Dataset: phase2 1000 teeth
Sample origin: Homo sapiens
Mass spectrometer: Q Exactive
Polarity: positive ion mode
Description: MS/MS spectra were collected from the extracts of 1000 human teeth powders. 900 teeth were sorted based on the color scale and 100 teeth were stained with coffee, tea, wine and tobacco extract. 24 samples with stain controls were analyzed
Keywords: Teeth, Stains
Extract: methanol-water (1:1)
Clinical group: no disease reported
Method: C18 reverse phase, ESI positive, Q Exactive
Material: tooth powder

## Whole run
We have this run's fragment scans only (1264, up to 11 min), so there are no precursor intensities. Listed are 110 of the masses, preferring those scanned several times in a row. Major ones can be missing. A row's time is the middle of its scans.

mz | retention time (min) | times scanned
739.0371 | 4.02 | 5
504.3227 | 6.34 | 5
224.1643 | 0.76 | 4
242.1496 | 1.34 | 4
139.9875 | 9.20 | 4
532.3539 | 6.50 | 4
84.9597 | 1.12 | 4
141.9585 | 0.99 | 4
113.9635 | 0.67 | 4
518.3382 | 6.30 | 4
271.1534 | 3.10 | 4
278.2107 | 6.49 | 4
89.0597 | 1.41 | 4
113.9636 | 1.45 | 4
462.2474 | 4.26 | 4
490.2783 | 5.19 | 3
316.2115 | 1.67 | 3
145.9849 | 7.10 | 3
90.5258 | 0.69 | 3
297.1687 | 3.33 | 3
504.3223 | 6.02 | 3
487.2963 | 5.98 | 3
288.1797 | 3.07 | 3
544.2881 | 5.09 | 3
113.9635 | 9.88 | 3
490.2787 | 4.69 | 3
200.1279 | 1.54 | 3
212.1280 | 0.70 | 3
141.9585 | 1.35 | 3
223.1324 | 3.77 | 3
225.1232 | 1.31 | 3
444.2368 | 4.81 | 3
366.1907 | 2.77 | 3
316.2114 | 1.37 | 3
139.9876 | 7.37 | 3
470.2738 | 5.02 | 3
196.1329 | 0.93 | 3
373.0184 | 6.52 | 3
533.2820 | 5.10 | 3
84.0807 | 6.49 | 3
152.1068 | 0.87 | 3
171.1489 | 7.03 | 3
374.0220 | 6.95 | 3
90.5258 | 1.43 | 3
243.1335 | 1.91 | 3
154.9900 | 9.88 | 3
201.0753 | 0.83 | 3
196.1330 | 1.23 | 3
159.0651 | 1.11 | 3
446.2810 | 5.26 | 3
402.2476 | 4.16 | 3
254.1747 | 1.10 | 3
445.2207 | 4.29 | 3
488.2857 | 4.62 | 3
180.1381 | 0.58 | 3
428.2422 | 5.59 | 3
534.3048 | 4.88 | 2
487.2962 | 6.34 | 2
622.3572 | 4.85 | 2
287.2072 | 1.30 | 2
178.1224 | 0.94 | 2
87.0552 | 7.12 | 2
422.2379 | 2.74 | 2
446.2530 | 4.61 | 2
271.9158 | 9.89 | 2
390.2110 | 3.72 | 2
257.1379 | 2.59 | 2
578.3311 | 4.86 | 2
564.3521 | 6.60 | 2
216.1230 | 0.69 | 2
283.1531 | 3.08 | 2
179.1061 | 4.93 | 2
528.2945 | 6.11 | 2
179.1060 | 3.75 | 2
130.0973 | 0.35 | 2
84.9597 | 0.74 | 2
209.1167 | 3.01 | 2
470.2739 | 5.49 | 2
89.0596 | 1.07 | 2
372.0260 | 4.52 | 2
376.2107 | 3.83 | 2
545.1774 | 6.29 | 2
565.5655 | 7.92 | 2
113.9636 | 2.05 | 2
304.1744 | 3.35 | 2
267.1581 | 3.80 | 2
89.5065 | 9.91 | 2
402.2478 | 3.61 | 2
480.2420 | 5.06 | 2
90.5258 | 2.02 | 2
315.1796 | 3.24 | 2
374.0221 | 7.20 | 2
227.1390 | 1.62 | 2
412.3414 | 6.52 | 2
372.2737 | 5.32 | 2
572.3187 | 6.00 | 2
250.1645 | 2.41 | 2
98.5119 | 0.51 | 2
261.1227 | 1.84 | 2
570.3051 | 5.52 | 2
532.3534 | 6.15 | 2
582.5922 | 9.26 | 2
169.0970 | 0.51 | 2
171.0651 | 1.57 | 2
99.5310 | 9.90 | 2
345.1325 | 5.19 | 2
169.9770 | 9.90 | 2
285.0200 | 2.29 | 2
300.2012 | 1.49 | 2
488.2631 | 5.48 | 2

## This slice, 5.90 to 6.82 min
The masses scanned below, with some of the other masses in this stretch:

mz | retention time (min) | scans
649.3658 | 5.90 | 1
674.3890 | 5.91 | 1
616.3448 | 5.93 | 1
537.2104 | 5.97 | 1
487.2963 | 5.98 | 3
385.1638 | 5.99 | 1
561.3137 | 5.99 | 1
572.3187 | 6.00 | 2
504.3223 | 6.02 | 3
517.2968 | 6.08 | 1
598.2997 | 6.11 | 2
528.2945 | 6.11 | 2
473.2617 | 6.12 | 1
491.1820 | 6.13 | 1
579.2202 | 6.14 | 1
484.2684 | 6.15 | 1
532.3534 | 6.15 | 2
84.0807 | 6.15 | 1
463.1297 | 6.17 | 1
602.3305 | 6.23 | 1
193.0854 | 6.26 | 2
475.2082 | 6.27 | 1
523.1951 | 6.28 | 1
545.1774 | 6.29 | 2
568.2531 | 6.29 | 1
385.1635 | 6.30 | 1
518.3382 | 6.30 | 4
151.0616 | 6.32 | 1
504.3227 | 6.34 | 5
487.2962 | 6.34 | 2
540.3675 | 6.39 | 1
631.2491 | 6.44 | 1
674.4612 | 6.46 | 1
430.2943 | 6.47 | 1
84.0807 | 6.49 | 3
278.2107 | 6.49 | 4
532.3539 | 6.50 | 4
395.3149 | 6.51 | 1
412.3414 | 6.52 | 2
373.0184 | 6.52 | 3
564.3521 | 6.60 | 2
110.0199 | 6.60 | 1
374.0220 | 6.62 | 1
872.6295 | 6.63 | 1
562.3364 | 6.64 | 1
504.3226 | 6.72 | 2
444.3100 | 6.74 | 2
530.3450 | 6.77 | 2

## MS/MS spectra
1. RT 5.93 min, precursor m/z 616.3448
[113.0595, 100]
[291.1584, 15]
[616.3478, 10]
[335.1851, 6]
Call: C34H50NO9+; most likely C34H46O9 as [M+NH4]+. No structure assigned. Class: Benzene and substituted derivatives.
Ranked candidates for C34H46O9 [M+NH4]+:
C#CCOCCOCCOCCOc1ccc(C(C)(C)c2ccc(OCCOCCOCCOC(=O)C(=C)C)cc2)cc1 (in silico) (0.13)
not listed (0.87)
Peak assignments:
113.0595 = C6H9O2+
291.1584 = C17H23O4+
335.1851 = C19H27O5+
616.3478 = C34H50NO9+ (precursor)

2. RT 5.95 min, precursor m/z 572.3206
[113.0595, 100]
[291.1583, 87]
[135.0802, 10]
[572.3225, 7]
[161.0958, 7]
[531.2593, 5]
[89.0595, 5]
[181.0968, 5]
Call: C32H46NO8+; most likely C32H42O8 as [M+NH4]+. No structure assigned.
Peak assignments:
113.0595 = C6H9O2+
135.0802 = C9H11O+
161.0958 = C11H13O+
291.1583 = C17H23O4+
572.3225 = C32H46NO8+ (precursor)

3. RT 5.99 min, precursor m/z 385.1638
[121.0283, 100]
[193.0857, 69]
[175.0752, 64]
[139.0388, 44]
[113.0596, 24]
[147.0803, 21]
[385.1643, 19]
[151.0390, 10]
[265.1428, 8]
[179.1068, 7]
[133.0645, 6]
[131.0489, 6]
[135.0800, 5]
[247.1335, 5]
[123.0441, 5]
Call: Composition C22H25O6+; not identified further.
Peak assignments:
113.0596 = C6H9O2+
121.0283 = C7H5O2+
123.0441 = C7H7O2+
131.0489 = C9H7O+
133.0645 = C9H9O+
135.0800 = C9H11O+
139.0388 = C7H7O3+
147.0803 = C10H11O+
151.0390 = C8H7O3+
175.0752 = C11H11O2+
179.1068 = C11H15O2+
193.0857 = C11H13O3+
265.1428 = C15H21O4+
385.1643 = C22H25O6+ (precursor)

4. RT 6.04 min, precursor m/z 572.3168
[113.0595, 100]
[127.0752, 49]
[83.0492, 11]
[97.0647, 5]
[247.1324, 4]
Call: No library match. Formula: undetermined. Small ions: 127.0752 C7H11O2+, 113.0595 C6H9O2+, 97.0647 C6H9O+, 83.0492 C5H7O+.

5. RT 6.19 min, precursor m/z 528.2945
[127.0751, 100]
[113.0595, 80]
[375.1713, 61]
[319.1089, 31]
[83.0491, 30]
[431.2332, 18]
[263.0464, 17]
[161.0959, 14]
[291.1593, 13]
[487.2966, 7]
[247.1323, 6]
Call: C30H42NO7+; most likely C30H38O7 as [M+NH4]+. No structure assigned. Class: Benzene and substituted derivatives.
Peak assignments:
83.0491 = C5H7O+
113.0595 = C6H9O2+
127.0751 = C7H11O2+
161.0959 = C11H13O+
247.1323 = C15H19O3+
291.1593 = C17H23O4+

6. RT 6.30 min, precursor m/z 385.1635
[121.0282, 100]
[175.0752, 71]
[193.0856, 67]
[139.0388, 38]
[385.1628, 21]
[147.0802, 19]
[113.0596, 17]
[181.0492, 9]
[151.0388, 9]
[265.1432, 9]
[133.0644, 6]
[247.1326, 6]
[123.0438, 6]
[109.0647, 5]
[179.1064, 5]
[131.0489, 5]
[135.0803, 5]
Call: Composition C22H25O6+; not identified further.
Peak assignments:
109.0647 = C7H9O+
113.0596 = C6H9O2+
121.0282 = C7H5O2+
123.0438 = C7H7O2+
131.0489 = C9H7O+
133.0644 = C9H9O+
135.0803 = C9H11O+
139.0388 = C7H7O3+
147.0802 = C10H11O+
151.0388 = C8H7O3+
175.0752 = C11H11O2+
179.1064 = C11H15O2+
181.0492 = C9H9O4+
193.0856 = C11H13O3+
247.1326 = C15H19O3+
265.1432 = C15H21O4+
385.1628 = C22H25O6+ (precursor)

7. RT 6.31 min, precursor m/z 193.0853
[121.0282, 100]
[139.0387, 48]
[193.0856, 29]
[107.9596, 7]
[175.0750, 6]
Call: Composition C11H13O3+; not identified further.
Peak assignments:
121.0282 = C7H5O2+ loss of C4H8O
139.0387 = C7H7O3+ loss of C4H6
175.0750 = C11H11O2+ loss of H2O
193.0856 = C11H13O3+ (precursor)

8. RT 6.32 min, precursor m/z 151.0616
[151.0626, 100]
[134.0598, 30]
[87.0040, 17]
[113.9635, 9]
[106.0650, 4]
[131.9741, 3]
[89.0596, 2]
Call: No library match. Formula: undetermined. Small ions: 106.0650 C7H8N+, 89.0596 C4H9O2+.

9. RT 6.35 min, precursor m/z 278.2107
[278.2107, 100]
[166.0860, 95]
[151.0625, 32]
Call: C17H27NO2, seen as [M+H]+; assigned to 2-Ethylhexyl 4-(dimethylamino)benzoate, CCCCC(CC)COC(=O)c1ccc(N(C)C)cc1.
Ranked candidates for C17H27NO2 [M+H]+:
2-Ethylhexyl 4-(dimethylamino)benzoate, CCCCC(CC)COC(=O)c1ccc(N(C)C)cc1 (0.93)
not listed (0.07)
Peak assignments:
151.0625 = C8H9NO2+•
166.0860 = C9H12NO2+ (*OC(=O)c1ccc(N(C)C)cc1)
278.2107 = C17H28NO2+ (precursor)

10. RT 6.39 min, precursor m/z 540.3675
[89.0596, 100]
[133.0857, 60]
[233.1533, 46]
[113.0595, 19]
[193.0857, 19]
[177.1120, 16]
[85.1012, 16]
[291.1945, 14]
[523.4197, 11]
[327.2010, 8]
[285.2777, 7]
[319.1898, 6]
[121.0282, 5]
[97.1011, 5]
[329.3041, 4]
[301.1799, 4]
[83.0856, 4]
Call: Best ion formula, uncertain: C33H50NO5+.
Peak assignments:
83.0856 = C6H11+
85.1012 = C6H13+
97.1011 = C7H13+
113.0595 = C6H9O2+
121.0282 = C7H5O2+
193.0857 = C11H13O3+
233.1533 = C15H21O2+
285.2777 = C18H37O2+
291.1945 = C18H27O3+
301.1799 = C19H25O3+
319.1898 = C19H27O4+
329.3041 = C20H41O3+

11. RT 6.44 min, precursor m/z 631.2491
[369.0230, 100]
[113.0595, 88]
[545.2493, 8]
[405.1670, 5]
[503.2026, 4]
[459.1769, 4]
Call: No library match. Candidate ion formulas, none certain: C34H40NaO10+ 0.39; C31H39N2O12+ 0.14. Small ions: 113.0595 C6H9O2+.

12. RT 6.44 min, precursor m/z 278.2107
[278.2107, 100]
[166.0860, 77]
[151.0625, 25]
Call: C17H27NO2, seen as [M+H]+; assigned to 2-Ethylhexyl 4-(dimethylamino)benzoate, CCCCC(CC)COC(=O)c1ccc(N(C)C)cc1.
Ranked candidates for C17H27NO2 [M+H]+:
2-Ethylhexyl 4-(dimethylamino)benzoate, CCCCC(CC)COC(=O)c1ccc(N(C)C)cc1 (0.93)
not listed (0.07)
Peak assignments:
151.0625 = C8H9NO2+•
166.0860 = C9H12NO2+ (*OC(=O)c1ccc(N(C)C)cc1)
278.2107 = C17H28NO2+ (precursor)

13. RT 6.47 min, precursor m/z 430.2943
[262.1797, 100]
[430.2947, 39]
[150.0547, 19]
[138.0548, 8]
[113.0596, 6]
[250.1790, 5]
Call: Composition C26H40NO4+; not identified further.
Peak assignments:
113.0596 = C6H9O2+
138.0548 = C7H8NO2+
150.0547 = C8H8NO2+
250.1790 = C15H24NO2+
262.1797 = C16H24NO2+
430.2947 = C26H40NO4+ (precursor)

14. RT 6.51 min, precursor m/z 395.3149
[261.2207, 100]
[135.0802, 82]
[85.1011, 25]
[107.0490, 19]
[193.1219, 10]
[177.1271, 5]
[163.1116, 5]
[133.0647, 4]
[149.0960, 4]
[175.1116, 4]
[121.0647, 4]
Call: Composition C24H43O4+; not identified further.
Peak assignments:
85.1011 = C6H13+
107.0490 = C7H7O+
121.0647 = C8H9O+
133.0647 = C9H9O+
135.0802 = C9H11O+
149.0960 = C10H13O+
163.1116 = C11H15O+
175.1116 = C12H15O+
177.1271 = C12H17O+
193.1219 = C12H17O2+
261.2207 = C18H29O+

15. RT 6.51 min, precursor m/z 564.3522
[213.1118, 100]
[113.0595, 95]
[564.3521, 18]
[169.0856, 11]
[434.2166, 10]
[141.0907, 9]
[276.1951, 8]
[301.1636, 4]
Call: Best ion formula, uncertain: C31H50NO8+.
Peak assignments:
113.0595 = C6H9O2+
141.0907 = C8H13O2+
169.0856 = C9H13O3+
213.1118 = C11H17O4+
276.1951 = C17H26NO2+
301.1636 = C15H25O6+
434.2166 = C23H32NO7+
564.3521 = C31H50NO8+ (precursor)

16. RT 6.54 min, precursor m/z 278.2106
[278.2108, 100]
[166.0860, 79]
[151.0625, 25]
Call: C17H27NO2, seen as [M+H]+; assigned to 2-Ethylhexyl 4-(dimethylamino)benzoate, CCCCC(CC)COC(=O)c1ccc(N(C)C)cc1.
Ranked candidates for C17H27NO2 [M+H]+:
2-Ethylhexyl 4-(dimethylamino)benzoate, CCCCC(CC)COC(=O)c1ccc(N(C)C)cc1 (0.93)
not listed (0.07)
Peak assignments:
151.0625 = C8H9NO2+•
166.0860 = C9H12NO2+ (*OC(=O)c1ccc(N(C)C)cc1)
278.2108 = C17H28NO2+ (precursor)

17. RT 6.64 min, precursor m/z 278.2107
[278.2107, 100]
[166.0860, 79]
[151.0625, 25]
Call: C17H27NO2, seen as [M+H]+; assigned to 2-Ethylhexyl 4-(dimethylamino)benzoate, CCCCC(CC)COC(=O)c1ccc(N(C)C)cc1.
Ranked candidates for C17H27NO2 [M+H]+:
2-Ethylhexyl 4-(dimethylamino)benzoate, CCCCC(CC)COC(=O)c1ccc(N(C)C)cc1 (0.93)
not listed (0.07)
Peak assignments:
151.0625 = C8H9NO2+•
166.0860 = C9H12NO2+ (*OC(=O)c1ccc(N(C)C)cc1)
278.2107 = C17H28NO2+ (precursor)

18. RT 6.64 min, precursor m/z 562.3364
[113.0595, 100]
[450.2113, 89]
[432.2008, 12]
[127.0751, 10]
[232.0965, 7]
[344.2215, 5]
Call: Best ion formula, uncertain: C31H48NO8+.
Peak assignments:
113.0595 = C6H9O2+
127.0751 = C7H11O2+
232.0965 = C13H14NO3+
344.2215 = C21H30NO3+
432.2008 = C23H30NO7+
450.2113 = C23H32NO8+

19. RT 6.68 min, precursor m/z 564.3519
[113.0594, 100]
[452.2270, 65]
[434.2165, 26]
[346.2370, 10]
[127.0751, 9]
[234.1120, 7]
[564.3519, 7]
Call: Composition C31H50NO8+; not identified further.
Peak assignments:
113.0594 = C6H9O2+
127.0751 = C7H11O2+
234.1120 = C13H16NO3+
346.2370 = C21H32NO3+
434.2165 = C23H32NO7+
452.2270 = C23H34NO8+
564.3519 = C31H50NO8+ (precursor)

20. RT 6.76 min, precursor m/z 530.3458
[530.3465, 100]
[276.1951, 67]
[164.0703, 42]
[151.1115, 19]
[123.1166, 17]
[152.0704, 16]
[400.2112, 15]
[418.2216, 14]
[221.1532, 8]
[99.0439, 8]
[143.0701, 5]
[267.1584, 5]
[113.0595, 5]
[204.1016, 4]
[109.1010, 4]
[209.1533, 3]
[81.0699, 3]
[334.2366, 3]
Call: Composition C31H48NO6+; not identified further.
Peak assignments:
81.0699 = C6H9+
99.0439 = C5H7O2+
109.1010 = C8H13+
113.0595 = C6H9O2+
123.1166 = C9H15+
143.0701 = C7H11O3+
151.1115 = C10H15O+
152.0704 = C8H10NO2+
164.0703 = C9H10NO2+
204.1016 = C12H14NO2+
209.1533 = C13H21O2+
221.1532 = C14H21O2+
267.1584 = C15H23O4+
276.1951 = C17H26NO2+
334.2366 = C20H32NO3+
400.2112 = C23H30NO5+
418.2216 = C23H32NO6+
530.3465 = C31H48NO6+ (precursor)

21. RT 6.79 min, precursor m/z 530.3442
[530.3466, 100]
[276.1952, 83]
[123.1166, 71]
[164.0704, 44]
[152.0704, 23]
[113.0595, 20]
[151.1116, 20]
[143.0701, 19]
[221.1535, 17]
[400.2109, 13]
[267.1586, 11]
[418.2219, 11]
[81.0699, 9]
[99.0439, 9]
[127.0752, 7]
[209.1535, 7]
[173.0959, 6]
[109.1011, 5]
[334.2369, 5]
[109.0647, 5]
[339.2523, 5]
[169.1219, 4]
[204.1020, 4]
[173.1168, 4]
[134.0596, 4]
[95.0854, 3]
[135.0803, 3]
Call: Composition C31H48NO6+; not identified further.
Peak assignments:
81.0699 = C6H9+
95.0854 = C7H11+
99.0439 = C5H7O2+
109.0647 = C7H9O+
109.1011 = C8H13+
113.0595 = C6H9O2+
123.1166 = C9H15+
127.0752 = C7H11O2+
134.0596 = C8H8NO+
135.0803 = C9H11O+
143.0701 = C7H11O3+
151.1116 = C10H15O+
152.0704 = C8H10NO2+
164.0704 = C9H10NO2+
169.1219 = C10H17O2+
173.0959 = C12H13O+
173.1168 = C9H17O3+
204.1020 = C12H14NO2+
209.1535 = C13H21O2+
221.1535 = C14H21O2+
267.1586 = C15H23O4+
276.1952 = C17H26NO2+
334.2369 = C20H32NO3+
339.2523 = C20H35O4+
400.2109 = C23H30NO5+
418.2219 = C23H32NO6+
530.3466 = C31H48NO6+ (precursor)

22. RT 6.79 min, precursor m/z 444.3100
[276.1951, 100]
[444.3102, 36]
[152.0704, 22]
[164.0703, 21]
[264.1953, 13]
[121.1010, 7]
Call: Composition C27H42NO4+; not identified further.
Peak assignments:
121.1010 = C9H13+
152.0704 = C8H10NO2+
164.0703 = C9H10NO2+
264.1953 = C16H26NO2+
276.1951 = C17H26NO2+
444.3102 = C27H42NO4+ (precursor)

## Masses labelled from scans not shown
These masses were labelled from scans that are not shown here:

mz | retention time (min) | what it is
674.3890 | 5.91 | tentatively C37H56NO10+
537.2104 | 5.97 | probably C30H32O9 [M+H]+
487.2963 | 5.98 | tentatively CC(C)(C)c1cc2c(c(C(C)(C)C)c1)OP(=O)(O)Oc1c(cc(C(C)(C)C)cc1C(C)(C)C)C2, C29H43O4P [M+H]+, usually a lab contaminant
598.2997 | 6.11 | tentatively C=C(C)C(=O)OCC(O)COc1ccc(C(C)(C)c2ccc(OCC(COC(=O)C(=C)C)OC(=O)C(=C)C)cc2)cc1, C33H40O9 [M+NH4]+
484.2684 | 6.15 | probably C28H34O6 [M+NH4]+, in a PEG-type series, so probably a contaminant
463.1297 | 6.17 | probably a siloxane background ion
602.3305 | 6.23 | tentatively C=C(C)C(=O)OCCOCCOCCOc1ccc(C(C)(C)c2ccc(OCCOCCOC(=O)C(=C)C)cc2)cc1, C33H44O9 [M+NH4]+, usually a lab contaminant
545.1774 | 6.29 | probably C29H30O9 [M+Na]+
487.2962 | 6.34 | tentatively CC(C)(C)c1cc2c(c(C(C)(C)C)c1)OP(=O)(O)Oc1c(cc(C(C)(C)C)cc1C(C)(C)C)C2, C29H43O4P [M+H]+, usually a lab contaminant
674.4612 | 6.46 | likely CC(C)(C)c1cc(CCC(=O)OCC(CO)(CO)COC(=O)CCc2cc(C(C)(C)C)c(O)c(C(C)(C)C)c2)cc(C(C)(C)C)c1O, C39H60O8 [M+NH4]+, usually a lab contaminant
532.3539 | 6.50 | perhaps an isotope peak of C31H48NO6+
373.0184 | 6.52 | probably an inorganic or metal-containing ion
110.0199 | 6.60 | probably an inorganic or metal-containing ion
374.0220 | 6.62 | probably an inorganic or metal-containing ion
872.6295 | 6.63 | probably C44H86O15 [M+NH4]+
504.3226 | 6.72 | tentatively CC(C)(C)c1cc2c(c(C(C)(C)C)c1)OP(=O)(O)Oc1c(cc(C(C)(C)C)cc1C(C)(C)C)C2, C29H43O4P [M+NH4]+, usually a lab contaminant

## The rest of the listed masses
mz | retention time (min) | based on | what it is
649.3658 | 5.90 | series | probably a PEG-type polymer or detergent, in a series with steps of C2H4O
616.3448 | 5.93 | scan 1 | probably C34H46O9 [M+NH4]+, in a PEG-type series, so probably a contaminant
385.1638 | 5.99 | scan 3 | C22H25O6+
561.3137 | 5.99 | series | probably a PEG-type polymer or detergent, in a series with steps of C2H4O
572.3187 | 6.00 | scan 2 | probably C32H42O8 [M+NH4]+, in a PEG-type series, so probably a contaminant
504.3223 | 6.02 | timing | probably [M+NH4]+ of the molecule that gives 487.2963 (C29H43O4P), usually a lab contaminant
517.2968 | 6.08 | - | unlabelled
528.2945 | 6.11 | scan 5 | probably C30H38O7 [M+NH4]+, in a PEG-type series, so probably a contaminant
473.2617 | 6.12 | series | probably a PEG-type polymer or detergent, in a series with steps of C2H4O
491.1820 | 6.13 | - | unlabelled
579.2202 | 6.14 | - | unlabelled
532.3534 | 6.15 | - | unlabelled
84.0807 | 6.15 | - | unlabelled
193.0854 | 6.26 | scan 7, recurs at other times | C11H13O3+ (perhaps background, or a peak's tail)
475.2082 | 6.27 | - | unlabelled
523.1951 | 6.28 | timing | probably [M+H]+ of the molecule that gives 545.1774 (C29H30O9)
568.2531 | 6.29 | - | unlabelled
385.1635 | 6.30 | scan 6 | C22H25O6+
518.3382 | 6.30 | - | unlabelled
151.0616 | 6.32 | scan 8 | unlabelled
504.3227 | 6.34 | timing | probably [M+NH4]+ of the molecule that gives 487.2962 (C29H43O4P), usually a lab contaminant
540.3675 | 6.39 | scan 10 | tentatively C33H50NO5+
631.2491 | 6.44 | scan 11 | unlabelled
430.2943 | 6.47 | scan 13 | C26H40NO4+
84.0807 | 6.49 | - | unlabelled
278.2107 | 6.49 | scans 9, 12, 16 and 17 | 2-Ethylhexyl 4-(dimethylamino)benzoate, C17H27NO2 [M+H]+
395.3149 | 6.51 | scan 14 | C24H43O4+
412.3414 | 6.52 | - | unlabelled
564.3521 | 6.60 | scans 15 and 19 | tentatively C31H50NO8+
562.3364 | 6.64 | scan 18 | tentatively C31H48NO8+
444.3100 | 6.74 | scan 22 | C27H42NO4+
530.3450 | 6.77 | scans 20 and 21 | C31H48NO6+

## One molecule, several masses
- At 5.98 min, 2 masses probably come from one molecule, tentatively CC(C)(C)c1cc2c(c(C(C)(C)C)c1)OP(=O)(O)Oc1c(cc(C(C)(C)C)cc1C(C)(C)C)C2 (C29H43O4P), usually a lab contaminant: 487.2963 [M+H]+ and 504.3223 [M+NH4]+.
- At 6.29 min, 2 masses probably come from one molecule, C29H30O9: 545.1774 [M+Na]+ and 523.1951 [M+H]+.
- At 6.34 min, 2 masses probably come from one molecule, tentatively CC(C)(C)c1cc2c(c(C(C)(C)C)c1)OP(=O)(O)Oc1c(cc(C(C)(C)C)cc1C(C)(C)C)C2 (C29H43O4P), usually a lab contaminant: 487.2962 [M+H]+ and 504.3227 [M+NH4]+.